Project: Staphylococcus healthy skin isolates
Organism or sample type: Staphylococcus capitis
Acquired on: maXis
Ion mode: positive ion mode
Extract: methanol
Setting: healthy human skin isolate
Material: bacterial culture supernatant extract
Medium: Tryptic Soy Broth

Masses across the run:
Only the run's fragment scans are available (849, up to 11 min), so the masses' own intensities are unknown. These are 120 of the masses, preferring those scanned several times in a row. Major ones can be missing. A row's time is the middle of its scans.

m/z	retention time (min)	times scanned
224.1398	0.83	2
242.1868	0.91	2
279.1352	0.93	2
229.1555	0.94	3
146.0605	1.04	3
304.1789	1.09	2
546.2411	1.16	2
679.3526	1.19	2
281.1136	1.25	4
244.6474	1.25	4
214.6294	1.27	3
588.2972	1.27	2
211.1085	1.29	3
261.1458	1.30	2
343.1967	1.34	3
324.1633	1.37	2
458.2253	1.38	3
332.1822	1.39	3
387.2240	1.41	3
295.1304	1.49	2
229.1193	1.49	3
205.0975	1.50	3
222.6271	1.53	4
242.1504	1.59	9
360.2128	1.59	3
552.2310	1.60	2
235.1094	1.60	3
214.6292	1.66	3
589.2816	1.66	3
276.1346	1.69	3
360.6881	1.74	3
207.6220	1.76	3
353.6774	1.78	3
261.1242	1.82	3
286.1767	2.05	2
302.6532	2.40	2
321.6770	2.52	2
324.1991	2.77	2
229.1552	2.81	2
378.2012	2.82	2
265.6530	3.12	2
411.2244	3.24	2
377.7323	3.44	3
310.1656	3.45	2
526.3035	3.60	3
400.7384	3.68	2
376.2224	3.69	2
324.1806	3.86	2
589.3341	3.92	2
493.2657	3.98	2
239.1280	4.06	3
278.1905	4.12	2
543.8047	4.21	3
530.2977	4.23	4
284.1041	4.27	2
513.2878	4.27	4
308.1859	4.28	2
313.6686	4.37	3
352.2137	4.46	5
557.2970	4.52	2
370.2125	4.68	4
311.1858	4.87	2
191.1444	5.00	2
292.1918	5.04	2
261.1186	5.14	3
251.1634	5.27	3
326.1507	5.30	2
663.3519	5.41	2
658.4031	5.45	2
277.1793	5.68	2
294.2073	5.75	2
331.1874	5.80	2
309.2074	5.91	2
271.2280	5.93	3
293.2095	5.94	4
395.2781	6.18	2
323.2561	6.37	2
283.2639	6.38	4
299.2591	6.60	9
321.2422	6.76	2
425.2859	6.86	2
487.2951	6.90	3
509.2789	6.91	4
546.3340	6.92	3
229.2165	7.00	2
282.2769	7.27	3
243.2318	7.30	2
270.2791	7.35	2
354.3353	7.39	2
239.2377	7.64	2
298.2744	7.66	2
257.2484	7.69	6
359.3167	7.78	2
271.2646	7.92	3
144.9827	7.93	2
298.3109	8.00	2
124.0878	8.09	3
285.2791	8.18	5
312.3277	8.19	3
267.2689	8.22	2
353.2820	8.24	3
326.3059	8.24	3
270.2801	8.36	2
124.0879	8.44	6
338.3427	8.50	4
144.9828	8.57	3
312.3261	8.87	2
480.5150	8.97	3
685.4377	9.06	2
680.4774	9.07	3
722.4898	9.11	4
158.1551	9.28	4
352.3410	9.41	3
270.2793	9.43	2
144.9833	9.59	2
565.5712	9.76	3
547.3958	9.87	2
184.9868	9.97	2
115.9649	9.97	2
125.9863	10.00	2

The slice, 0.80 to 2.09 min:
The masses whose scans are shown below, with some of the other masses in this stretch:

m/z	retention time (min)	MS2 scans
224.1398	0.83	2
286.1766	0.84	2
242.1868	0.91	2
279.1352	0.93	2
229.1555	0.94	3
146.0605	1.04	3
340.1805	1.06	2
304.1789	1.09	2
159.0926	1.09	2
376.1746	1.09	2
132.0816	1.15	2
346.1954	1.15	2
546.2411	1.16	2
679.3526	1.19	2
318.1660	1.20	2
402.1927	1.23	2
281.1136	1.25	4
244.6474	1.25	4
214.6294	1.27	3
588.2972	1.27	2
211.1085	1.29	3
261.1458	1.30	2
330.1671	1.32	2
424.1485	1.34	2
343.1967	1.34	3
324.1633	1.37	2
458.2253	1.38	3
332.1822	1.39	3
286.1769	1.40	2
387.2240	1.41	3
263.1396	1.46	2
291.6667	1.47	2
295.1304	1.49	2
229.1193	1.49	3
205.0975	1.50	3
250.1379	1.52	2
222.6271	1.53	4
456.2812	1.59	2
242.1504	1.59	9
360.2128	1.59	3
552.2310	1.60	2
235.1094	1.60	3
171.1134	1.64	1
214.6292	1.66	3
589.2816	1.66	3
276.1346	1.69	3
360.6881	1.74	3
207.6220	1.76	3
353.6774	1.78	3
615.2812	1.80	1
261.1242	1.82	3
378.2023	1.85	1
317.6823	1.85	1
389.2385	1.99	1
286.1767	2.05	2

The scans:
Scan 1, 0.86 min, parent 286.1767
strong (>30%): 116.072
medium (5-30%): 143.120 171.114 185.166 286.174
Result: Ion C13H24N3O4+, likely [M+H]+ of C13H23N3O4; structure open. Confidence 0.94. Likely class: Carboxylic acids and derivatives.
Ranked candidates for C13H23N3O4 [M+H]+: Gly-Leu-Pro, CC(C)CC(NC(=O)CN)C(=O)N1CCCC1C(=O)O (0.14); Ala-Val-Pro, CC(N)C(=O)NC(C(=O)N1CCCC1C(=O)O)C(C)C (0.09); Gly-Ile-Pro, CCC(C)C(NC(=O)CN)C(=O)N1CCCC1C(=O)O (0.06); CC(C)CC(N)C(=O)NCC(=O)N1CCCC1C(=O)O (0.06); Val-Ala-Pro, CC(NC(=O)C(N)C(C)C)C(=O)N1CCCC1C(=O)O (0.03); none of these (0.62)
Peaks: 116.072 C5H10NO2+; 171.114 C8H15N2O2+; 185.166 C10H21N2O+; 286.174 C13H24N3O4+ (precursor)

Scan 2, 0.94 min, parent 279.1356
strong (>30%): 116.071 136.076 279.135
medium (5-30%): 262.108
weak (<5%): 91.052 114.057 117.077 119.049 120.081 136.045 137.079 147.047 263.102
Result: Formula C14H18N2O4, ion [M+H]+. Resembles tyrosyl-proline (C1CCN(C(=O)C(N)Cc2ccc(O)cc2)C1C(=O)O) but not peak for peak; possibly an isomer. Belongs to Carboxylic acids and derivatives.
Peaks: 91.052 C2H7N2O2+; 116.071 C5H10NO2+; 119.049 C8H7O+; 120.081 C8H10N+; 136.076 C8H10NO+; 262.108 C14H16NO4+ (loss of NH3); 279.135 C14H19N2O4+ (precursor)

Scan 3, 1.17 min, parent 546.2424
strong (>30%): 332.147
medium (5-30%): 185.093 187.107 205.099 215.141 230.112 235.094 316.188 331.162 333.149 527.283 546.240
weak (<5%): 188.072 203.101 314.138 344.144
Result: Ion C22H36N5O11+, likely [M+H]+ of C22H35N5O11; structure open. Confidence 0.96. Likely class: Polypeptides.
Ranked candidates for C22H35N5O11 [M+H]+: CC(C)C(NC(=O)C(N)CC(=O)O)C(=O)N1CCCC1C(=O)NC(CO)C(=O)NC(CCC(=O)O)C(=O)O (in silico) (0.11); CC(C)C(N)C(=O)NC(CC(=O)O)C(=O)N1CCCC1C(=O)NC(CO)C(=O)NC(CCC(=O)O)C(=O)O (in silico) (0.04); none of these (0.85)
Peaks: 185.093 C8H13N2O3+; 187.107 C8H15N2O3+; 188.072 C11H10NO2+; 203.101 C8H15N2O4+; 205.099 C16H13+; 215.141 C15H19O+; 230.112 C9H16N3O4+; 314.138 C13H20N3O6+; 546.240 C22H36N5O11+ (precursor)

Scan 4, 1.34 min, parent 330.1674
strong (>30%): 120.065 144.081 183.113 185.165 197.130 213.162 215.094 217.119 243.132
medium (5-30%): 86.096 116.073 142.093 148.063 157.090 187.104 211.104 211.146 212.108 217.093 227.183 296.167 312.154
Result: Tentative composition C14H24N3O6+. A better scan would help confirm this. Confidence 0.70.
Peaks: 86.096 C5H12N+; 120.065 C4H10NO3+; 144.081 C10H10N+; 183.113 C9H15N2O2+; 185.165 C10H21N2O+; 197.130 C10H17N2O2+; 213.162 C11H21N2O2+; 217.119 C9H17N2O4+; 243.132 C11H19N2O4+ (loss of C3H5NO2); 312.154 C14H22N3O5+ (loss of H2O)

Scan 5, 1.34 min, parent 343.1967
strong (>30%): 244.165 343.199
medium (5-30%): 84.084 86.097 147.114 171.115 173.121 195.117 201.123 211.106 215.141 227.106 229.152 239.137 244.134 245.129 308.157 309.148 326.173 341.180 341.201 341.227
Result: Tentative composition C15H27N4O5+. A better scan would help confirm this. Confidence 0.74.
Peaks: 86.097 C5H12N+; 147.114 C6H15N2O2+; 171.115 C13H15+; 201.123 C9H17N2O3+; 211.106 C10H15N2O3+; 229.152 C11H21N2O3+; 244.165 C11H22N3O3+ (loss of C4H5NO2); 245.129 C14H17N2O2+; 308.157 C15H22N3O4+ (loss of H2O + NH3); 326.173 C15H24N3O5+ (loss of NH3); 343.199 C15H27N4O5+ (precursor)

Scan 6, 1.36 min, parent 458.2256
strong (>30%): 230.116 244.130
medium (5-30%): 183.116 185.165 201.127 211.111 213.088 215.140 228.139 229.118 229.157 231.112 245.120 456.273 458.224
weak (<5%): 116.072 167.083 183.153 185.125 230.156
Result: Ion C19H32N5O8+, likely [M+H]+ of C19H31N5O8; structure open. Confidence 0.77.
Ranked candidates for C19H31N5O8 [M+H]+: CC(C)C(NC(=O)C(N)CCC(=O)O)C(=O)N1CCCC1C(=O)NC(CC(N)=O)C(=O)O (in silico) (0.16); none of these (0.84)
Peaks: 116.072 C5H10NO2+; 167.083 C13H11+; 183.116 C14H15+; 185.165 C10H21N2O+; 201.127 C14H17O+; 211.111 C15H15O+; 213.088 C9H13N2O4+; 228.139 C15H18NO+; 229.118 C10H17N2O4+; 230.156 C15H20NO+; 231.112 C13H15N2O2+; 458.224 C19H32N5O8+ (precursor)

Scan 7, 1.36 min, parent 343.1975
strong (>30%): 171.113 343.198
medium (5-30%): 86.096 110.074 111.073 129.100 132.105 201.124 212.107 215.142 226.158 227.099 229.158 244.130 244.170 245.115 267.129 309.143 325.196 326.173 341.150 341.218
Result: Tentative composition C15H27N4O5+. A better scan would help confirm this. Confidence 0.71.
Peaks: 86.096 C5H12N+; 129.100 C6H13N2O+; 171.113 C8H15N2O2+; 201.124 C9H17N2O3+; 212.107 C14H14NO+; 244.130 C10H18N3O4+ (loss of C5H9NO); 245.115 C10H17N2O5+ (loss of C5H10N2); 326.173 C15H24N3O5+ (loss of NH3); 343.198 C15H27N4O5+ (precursor)

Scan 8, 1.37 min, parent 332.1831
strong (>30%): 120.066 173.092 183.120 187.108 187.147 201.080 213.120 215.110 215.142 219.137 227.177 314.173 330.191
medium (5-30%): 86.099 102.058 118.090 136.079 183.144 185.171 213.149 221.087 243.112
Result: Neutral losses: H2O to 314.173.

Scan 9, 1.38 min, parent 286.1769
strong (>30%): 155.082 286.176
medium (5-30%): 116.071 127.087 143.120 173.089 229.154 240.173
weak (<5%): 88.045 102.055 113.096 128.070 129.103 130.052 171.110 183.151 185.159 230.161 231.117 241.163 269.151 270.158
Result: Ion C13H24N3O4+, likely [M+H]+ of C13H23N3O4; structure open. Confidence 0.95. Likely class: Polypeptides.
Ranked candidates for C13H23N3O4 [M+H]+: Gly-Pro-Ile, CCC(C)C(NC(=O)C1CCCN1C(=O)CN)C(=O)O (0.20); Gly-Pro-Leu, CC(C)CC(NC(=O)C1CCCN1C(=O)CN)C(=O)O (0.17); none of these (0.63)
Peaks: 102.055 C4H8NO2+; 113.096 C7H13O+; 116.071 C5H10NO2+; 127.087 C6H11N2O+; 128.070 C6H10NO2+; 129.103 C6H13N2O+; 155.082 C7H11N2O2+; 183.151 C10H19N2O+; 229.154 C11H21N2O3+ (loss of C2H3NO); 240.173 C12H22N3O2+ (loss of CH2O2); 269.151 C13H21N2O4+ (loss of NH3); 286.176 C13H24N3O4+ (precursor)

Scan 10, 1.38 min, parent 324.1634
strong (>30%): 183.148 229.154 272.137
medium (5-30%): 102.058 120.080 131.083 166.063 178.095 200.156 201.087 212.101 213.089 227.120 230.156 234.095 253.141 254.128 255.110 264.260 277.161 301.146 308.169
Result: Neutral losses: C2H8NO4P to 183.148.

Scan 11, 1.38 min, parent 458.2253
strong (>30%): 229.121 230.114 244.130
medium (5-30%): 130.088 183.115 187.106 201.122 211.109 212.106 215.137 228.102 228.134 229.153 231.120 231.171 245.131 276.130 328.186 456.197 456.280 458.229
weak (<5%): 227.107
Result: Ion C19H32N5O8+, likely [M+H]+ of C19H31N5O8; structure open. Confidence 0.77.
Ranked candidates for C19H31N5O8 [M+H]+: CC(C)C(NC(=O)C(N)CCC(=O)O)C(=O)N1CCCC1C(=O)NC(CC(N)=O)C(=O)O (in silico) (0.16); none of these (0.84)
Peaks: 183.115 C14H15+; 201.122 C9H17N2O3+; 212.106 C14H14NO+; 227.107 C15H15O2+; 228.102 C14H14NO2+; 228.134 C10H18N3O3+; 229.153 C11H21N2O3+; 230.114 C9H16N3O4+; 231.171 C11H23N2O3+; 276.130 C9H18N5O5+; 458.229 C19H32N5O8+ (precursor)

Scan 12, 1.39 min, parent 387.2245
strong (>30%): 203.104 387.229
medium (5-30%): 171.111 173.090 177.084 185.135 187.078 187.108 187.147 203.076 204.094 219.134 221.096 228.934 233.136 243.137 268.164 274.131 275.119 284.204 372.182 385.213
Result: Ion C17H31N4O6+, likely [M+H]+ of C17H30N4O6; structure open. Confidence 0.84. Likely class: Polypeptides. A better scan would help confirm this.
Peaks: 171.111 C8H15N2O2+; 173.090 C7H13N2O3+; 187.108 C8H15N2O3+; 187.147 C14H19+; 203.076 C6H11N4O4+; 203.104 C8H15N2O4+; 219.134 C9H19N2O4+; 233.136 C11H21O5+; 268.164 C13H22N3O3+

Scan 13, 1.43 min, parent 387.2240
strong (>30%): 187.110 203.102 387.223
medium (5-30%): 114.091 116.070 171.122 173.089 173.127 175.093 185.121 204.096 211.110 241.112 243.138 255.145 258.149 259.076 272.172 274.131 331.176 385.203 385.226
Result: Ion C17H31N4O6+, likely [M+H]+ of C17H30N4O6; structure open. Confidence 0.84. Likely class: Polypeptides. A better scan would help confirm this.
Peaks: 114.091 C6H12NO+; 116.070 C5H10NO2+; 171.122 C7H15N4O+; 173.127 C8H17N2O2+; 203.102 C8H15N2O4+; 204.096 C7H14N3O4+; 211.110 C15H15O+; 241.112 C6H17N4O6+; 255.145 C11H19N4O3+; 258.149 C16H20NO2+; 387.223 C17H31N4O6+ (precursor)

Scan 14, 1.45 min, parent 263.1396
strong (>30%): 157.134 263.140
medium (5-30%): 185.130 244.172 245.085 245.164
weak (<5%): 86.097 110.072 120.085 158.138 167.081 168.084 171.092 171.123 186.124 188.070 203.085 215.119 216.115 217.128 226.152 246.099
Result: Tentative composition C11H23N2O3S+. The call may need more than this one scan. Confidence 0.55.
Ranked candidates for C11H22N2O3S [M+H]+: Leu-met, CSCCC(NC(=O)C(N)CC(C)C)C(=O)O (0.09); H-Ile-Met-OH, CCC(C)C(N)C(=O)NC(CCSC)C(=O)O (0.03); none of these (0.88)
Peaks: 86.097 C5H12N+; 120.085 C5H14NS+; 157.134 C8H17N2O+; 167.081 C8H11N2O2+; 168.084 C9H14NS+; 185.130 C9H17N2O2+ (loss of C2H6OS); 203.085 C8H15N2O2S+ (loss of C3H8O); 215.119 C10H19N2OS+ (loss of CH4O2); 263.140 C11H23N2O3S+ (precursor)

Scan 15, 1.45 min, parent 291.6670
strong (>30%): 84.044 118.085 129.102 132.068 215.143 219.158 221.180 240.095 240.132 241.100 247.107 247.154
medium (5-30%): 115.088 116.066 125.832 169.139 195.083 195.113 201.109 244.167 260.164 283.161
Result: Unknown.

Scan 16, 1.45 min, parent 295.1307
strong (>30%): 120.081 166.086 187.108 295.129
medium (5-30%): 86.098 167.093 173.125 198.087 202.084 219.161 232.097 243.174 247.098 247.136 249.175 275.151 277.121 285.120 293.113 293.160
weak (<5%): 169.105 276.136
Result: [M+H]+ of C14H18N2O5; best candidate, uncertain: Glutamylphenylalanine, NC(CCC(=O)NC(Cc1ccccc1)C(=O)O)C(=O)O. Confidence 0.61. Likely class: Carboxylic acids and derivatives.
Ranked candidates for C14H18N2O5 [M+H]+: Glutamylphenylalanine, NC(CCC(=O)NC(Cc1ccccc1)C(=O)O)C(=O)O (0.61); none of these (0.39)
Peaks: 86.098 C5H12N+; 120.081 C8H10N+; 166.086 C9H12NO2+; 167.093 C6H15O5+; 187.108 C8H15N2O3+; 232.097 C13H14NO3+ (loss of CH5NO2); 295.129 C14H19N2O5+ (precursor)

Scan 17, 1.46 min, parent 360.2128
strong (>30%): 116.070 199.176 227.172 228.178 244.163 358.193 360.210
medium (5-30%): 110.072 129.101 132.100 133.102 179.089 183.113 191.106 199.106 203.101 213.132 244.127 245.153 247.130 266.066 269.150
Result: Ion C16H30N3O6+, likely [M+H]+ of C16H29N3O6; structure open. A better scan would help confirm this. Confidence 0.92.
Ranked candidates for C16H29N3O6 [M+H]+: Leu-Leu-Asp, CC(C)CC(N)C(=O)NC(CC(C)C)C(=O)NC(CC(=O)O)C(=O)O (0.10); Ile-Ile-Asp, CCC(C)C(N)C(=O)NC(C(=O)NC(CC(=O)O)C(=O)O)C(C)CC (0.09); Leu-Ile-Asp, CCC(C)C(NC(=O)C(N)CC(C)C)C(=O)NC(CC(=O)O)C(=O)O (0.09); Ile-Leu-Asp, CCC(C)C(N)C(=O)NC(CC(C)C)C(=O)NC(CC(=O)O)C(=O)O (0.09); none of these (0.63)
Peaks: 110.072 C5H8N3+; 116.070 C5H10NO2+; 129.101 C6H13N2O+; 132.100 C6H14NO2+; 133.102 C10H13+; 183.113 C9H15N2O2+; 191.106 C12H15O2+; 199.106 C9H15N2O3+; 203.101 C8H15N2O4+; 244.127 C10H18N3O4+; 244.163 C11H22N3O3+; 269.150 C13H21N2O4+ (loss of C3H9NO2); 360.210 C16H30N3O6+ (precursor)

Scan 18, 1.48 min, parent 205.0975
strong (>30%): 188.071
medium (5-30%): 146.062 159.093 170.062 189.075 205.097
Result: [M+H]+, C11H12N2O2, NC(Cc1c[nH]c2ccccc12)C(=O)O, Tryptophan [level 2] The spectrum does not separate it from O=C(O)CNCc1c[nH]c2ccccc12. Class: Organoheterocyclic compounds > Indoles and derivatives.
Peaks: 159.093 C10H11N2+ (loss of CH2O2); 188.071 C11H10NO2+ (loss of NH3); 205.097 C11H13N2O2+ (precursor)

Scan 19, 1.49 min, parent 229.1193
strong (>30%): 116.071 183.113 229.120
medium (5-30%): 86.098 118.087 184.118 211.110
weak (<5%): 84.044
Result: [M+H]+ of C10H16N2O4; a weak lead is Pyroglutamylvaline, CC(C)C(NC(=O)C1CCC(=O)N1)C(=O)O or something close to it. Confidence 0.51. Likely class: Carboxylic acids and derivatives.
Ranked candidates for C10H16N2O4 [M+H]+: Pyroglutamylvaline, CC(C)C(NC(=O)C1CCC(=O)N1)C(=O)O (0.31); 3-(3,6-dioxo-5-propan-2-ylpiperazin-2-yl)propanoic acid, CC(C)C1NC(=O)C(CCC(=O)O)NC1=O (0.11); none of these (0.58)
Peaks: 84.044 C4H6NO+; 86.098 C5H12N+; 116.071 C5H10NO2+; 118.087 C5H12NO2+; 183.113 C9H15N2O2+ (loss of CH2O2); 211.110 C10H15N2O3+ (loss of H2O); 229.120 C10H17N2O4+ (precursor)

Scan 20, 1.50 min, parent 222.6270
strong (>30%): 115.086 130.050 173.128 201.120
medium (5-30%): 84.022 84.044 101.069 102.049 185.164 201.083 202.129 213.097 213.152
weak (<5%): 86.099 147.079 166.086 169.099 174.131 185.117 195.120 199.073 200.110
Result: Unknown.

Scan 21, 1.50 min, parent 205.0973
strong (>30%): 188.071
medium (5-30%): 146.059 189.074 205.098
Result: [M+H]+ of C11H12N2O2, probably Tryptophan, NC(Cc1c[nH]c2ccccc12)C(=O)O. Confidence 0.72. Likely class: Indoles and derivatives. A better scan would help confirm this.
Ranked candidates for C11H12N2O2 [M+H]+: Tryptophan, NC(Cc1c[nH]c2ccccc12)C(=O)O (0.72); none of these (0.28)
Peaks: 146.059 C9H8NO+ (loss of C2H5NO); 188.071 C11H10NO2+ (loss of NH3); 205.098 C11H13N2O2+ (precursor)

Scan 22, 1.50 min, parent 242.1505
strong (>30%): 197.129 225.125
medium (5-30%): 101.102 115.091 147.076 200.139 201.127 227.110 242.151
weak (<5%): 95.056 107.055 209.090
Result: [M+H]+ of C11H19N3O3; a weak lead is CC(C)CC1NC(=O)C(CCC(N)=O)NC1=O or something close to it. Confidence 0.66. Likely class: Carboxylic acids and derivatives.
Peaks: 147.076 C5H11N2O3+ (loss of C6H9N); 197.129 C10H17N2O2+ (loss of CH3NO); 200.139 C9H18N3O2+ (loss of C2H2O); 225.125 C11H17N2O3+ (loss of NH3); 242.151 C11H20N3O3+ (precursor)

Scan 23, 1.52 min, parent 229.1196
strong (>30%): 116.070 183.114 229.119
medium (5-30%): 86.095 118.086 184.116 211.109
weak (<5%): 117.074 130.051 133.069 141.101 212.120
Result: [M+H]+ of C10H16N2O4; a weak lead is Pyroglutamylvaline, CC(C)C(NC(=O)C1CCC(=O)N1)C(=O)O or something close to it. Confidence 0.50. Likely class: Carboxylic acids and derivatives.
Ranked candidates for C10H16N2O4 [M+H]+: Pyroglutamylvaline, CC(C)C(NC(=O)C1CCC(=O)N1)C(=O)O (0.31); 3-(3,6-dioxo-5-propan-2-ylpiperazin-2-yl)propanoic acid, CC(C)C1NC(=O)C(CCC(=O)O)NC1=O (0.11); none of these (0.58)
Peaks: 86.095 C5H12N+; 116.070 C5H10NO2+; 118.086 C5H12NO2+; 130.051 C5H8NO3+ (loss of C5H9NO); 141.101 C7H13N2O+ (loss of C3H4O3); 183.114 C9H15N2O2+ (loss of CH2O2); 211.109 C10H15N2O3+ (loss of H2O); 229.119 C10H17N2O4+ (precursor)

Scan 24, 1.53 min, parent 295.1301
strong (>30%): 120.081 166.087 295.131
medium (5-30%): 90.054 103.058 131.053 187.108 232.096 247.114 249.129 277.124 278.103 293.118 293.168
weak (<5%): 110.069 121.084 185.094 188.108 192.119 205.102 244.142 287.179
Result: [M+H]+ of C14H18N2O5; best candidate, uncertain: Glutamylphenylalanine, NC(CCC(=O)NC(Cc1ccccc1)C(=O)O)C(=O)O. Confidence 0.61. Likely class: Carboxylic acids and derivatives.
Ranked candidates for C14H18N2O5 [M+H]+: Glutamylphenylalanine, NC(CCC(=O)NC(Cc1ccccc1)C(=O)O)C(=O)O (0.61); none of these (0.39)
Peaks: 90.054 C3H8NO2+; 120.081 C8H10N+; 166.087 C9H12NO2+; 187.108 C8H15N2O3+; 188.108 C12H14NO+; 232.096 C13H14NO3+ (loss of CH5NO2); 278.103 C14H16NO5+ (loss of NH3); 295.131 C14H19N2O5+ (precursor)

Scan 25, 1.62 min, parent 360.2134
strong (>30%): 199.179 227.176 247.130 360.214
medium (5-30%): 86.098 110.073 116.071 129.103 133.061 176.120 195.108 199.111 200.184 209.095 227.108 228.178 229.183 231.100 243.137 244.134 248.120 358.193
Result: Ion C16H30N3O6+, likely [M+H]+ of C16H29N3O6; structure open. Confidence 0.96.
Ranked candidates for C16H29N3O6 [M+H]+: Leu-Leu-Asp, CC(C)CC(N)C(=O)NC(CC(C)C)C(=O)NC(CC(=O)O)C(=O)O (0.11); Ile-Ile-Asp, CCC(C)C(N)C(=O)NC(C(=O)NC(CC(=O)O)C(=O)O)C(C)CC (0.10); Leu-Ile-Asp, CCC(C)C(NC(=O)C(N)CC(C)C)C(=O)NC(CC(=O)O)C(=O)O (0.10); Ile-Leu-Asp, CCC(C)C(N)C(=O)NC(CC(C)C)C(=O)NC(CC(=O)O)C(=O)O (0.10); none of these (0.59)
Peaks: 116.071 C5H10NO2+; 129.103 C6H13N2O+; 133.061 C4H9N2O3+; 199.111 C14H15O+; 199.179 C11H23N2O+; 227.108 C15H15O2+; 227.176 C12H23N2O2+; 244.134 C15H18NO2+; 247.130 C10H19N2O5+; 360.214 C16H30N3O6+ (precursor)

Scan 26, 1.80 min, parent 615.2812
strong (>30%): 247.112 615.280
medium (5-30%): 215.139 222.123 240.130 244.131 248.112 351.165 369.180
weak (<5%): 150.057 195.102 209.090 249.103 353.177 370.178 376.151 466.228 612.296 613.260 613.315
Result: Ion C26H43N6O9S+, likely [M+H]+ of C26H42N6O9S; structure open. Confidence 0.94.
Ranked candidates for C26H42N6O9S [M+H]+: CSCCC(NC(=O)C1CCCN1C(=O)C(CCC(=O)O)NC(=O)C(CCCCN)NC(=O)C1CCC(=O)N1)C(=O)O (in silico) (0.22); none of these (0.78)
Peaks: 150.057 C5H12NO2S+; 215.139 C10H19N2O3+; 222.123 C11H16N3O2+; 615.280 C26H43N6O9S+ (precursor)

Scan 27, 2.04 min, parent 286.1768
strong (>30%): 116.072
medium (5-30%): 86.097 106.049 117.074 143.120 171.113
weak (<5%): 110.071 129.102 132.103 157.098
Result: Ion C13H24N3O4+, likely [M+H]+ of C13H23N3O4; structure open. Confidence 0.94. Likely class: Carboxylic acids and derivatives.
Ranked candidates for C13H23N3O4 [M+H]+: Gly-Leu-Pro, CC(C)CC(NC(=O)CN)C(=O)N1CCCC1C(=O)O (0.26); Gly-Ile-Pro, CCC(C)C(NC(=O)CN)C(=O)N1CCCC1C(=O)O (0.11); CC(C)CC(N)C(=O)NCC(=O)N1CCCC1C(=O)O (0.05); none of these (0.58)
Peaks: 86.097 C5H12N+; 106.049 C3H8NO3+; 110.071 C5H8N3+; 116.072 C5H10NO2+; 129.102 C6H13N2O+; 132.103 C6H14NO2+; 157.098 C7H13N2O2+; 171.113 C8H15N2O2+

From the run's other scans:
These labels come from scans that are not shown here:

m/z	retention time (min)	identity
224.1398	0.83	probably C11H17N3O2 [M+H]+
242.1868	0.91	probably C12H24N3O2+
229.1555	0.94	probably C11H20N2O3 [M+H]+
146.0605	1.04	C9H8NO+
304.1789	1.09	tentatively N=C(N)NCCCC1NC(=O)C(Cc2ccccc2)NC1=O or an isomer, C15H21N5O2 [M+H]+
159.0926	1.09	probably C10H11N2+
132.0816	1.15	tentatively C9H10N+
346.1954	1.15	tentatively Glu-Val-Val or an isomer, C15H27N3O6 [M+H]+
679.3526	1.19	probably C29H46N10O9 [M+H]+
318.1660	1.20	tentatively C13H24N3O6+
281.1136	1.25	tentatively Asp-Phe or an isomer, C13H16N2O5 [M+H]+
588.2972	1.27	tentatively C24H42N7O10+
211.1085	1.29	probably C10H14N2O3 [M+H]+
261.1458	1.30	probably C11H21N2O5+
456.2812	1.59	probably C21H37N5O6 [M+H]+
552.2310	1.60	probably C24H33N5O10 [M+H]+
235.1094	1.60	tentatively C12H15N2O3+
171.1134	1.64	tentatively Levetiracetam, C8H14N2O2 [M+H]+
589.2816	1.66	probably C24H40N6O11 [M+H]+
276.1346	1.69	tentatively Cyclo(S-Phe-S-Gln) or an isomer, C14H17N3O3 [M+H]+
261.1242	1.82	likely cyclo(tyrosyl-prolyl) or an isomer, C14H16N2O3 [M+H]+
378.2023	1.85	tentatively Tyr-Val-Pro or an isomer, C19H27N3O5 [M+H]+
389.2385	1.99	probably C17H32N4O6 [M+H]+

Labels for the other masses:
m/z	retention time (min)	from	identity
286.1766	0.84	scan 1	probably C13H23N3O4 [M+H]+
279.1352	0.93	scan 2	tentatively tyrosyl-proline or an isomer, C14H18N2O4 [M+H]+
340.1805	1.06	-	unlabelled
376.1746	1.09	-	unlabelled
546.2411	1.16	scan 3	probably C22H35N5O11 [M+H]+
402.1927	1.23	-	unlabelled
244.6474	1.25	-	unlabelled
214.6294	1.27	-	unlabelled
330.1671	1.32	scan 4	tentatively C14H24N3O6+
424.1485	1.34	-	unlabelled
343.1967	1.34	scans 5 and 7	tentatively C15H27N4O5+
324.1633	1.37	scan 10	unlabelled
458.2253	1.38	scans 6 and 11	probably C19H31N5O8 [M+H]+
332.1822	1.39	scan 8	unlabelled
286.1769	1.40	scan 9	probably C13H23N3O4 [M+H]+
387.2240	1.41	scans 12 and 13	probably C17H30N4O6 [M+H]+
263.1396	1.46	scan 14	tentatively C11H23N2O3S+
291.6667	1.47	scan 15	unlabelled
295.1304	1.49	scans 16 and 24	tentatively Glutamylphenylalanine, C14H18N2O5 [M+H]+
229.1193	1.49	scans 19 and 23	tentatively Pyroglutamylvaline or an isomer, C10H16N2O4 [M+H]+
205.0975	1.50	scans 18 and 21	putatively Tryptophan or an isomer, C11H12N2O2 [M+H]+
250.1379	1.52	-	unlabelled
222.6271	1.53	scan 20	unlabelled
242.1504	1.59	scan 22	tentatively CC(C)CC1NC(=O)C(CCC(N)=O)NC1=O or an isomer, C11H19N3O3 [M+H]+
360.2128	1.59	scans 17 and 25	probably C16H29N3O6 [M+H]+
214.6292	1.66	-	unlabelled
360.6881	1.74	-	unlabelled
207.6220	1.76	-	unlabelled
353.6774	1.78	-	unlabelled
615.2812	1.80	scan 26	probably C26H42N6O9S [M+H]+
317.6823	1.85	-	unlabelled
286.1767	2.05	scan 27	probably C13H23N3O4 [M+H]+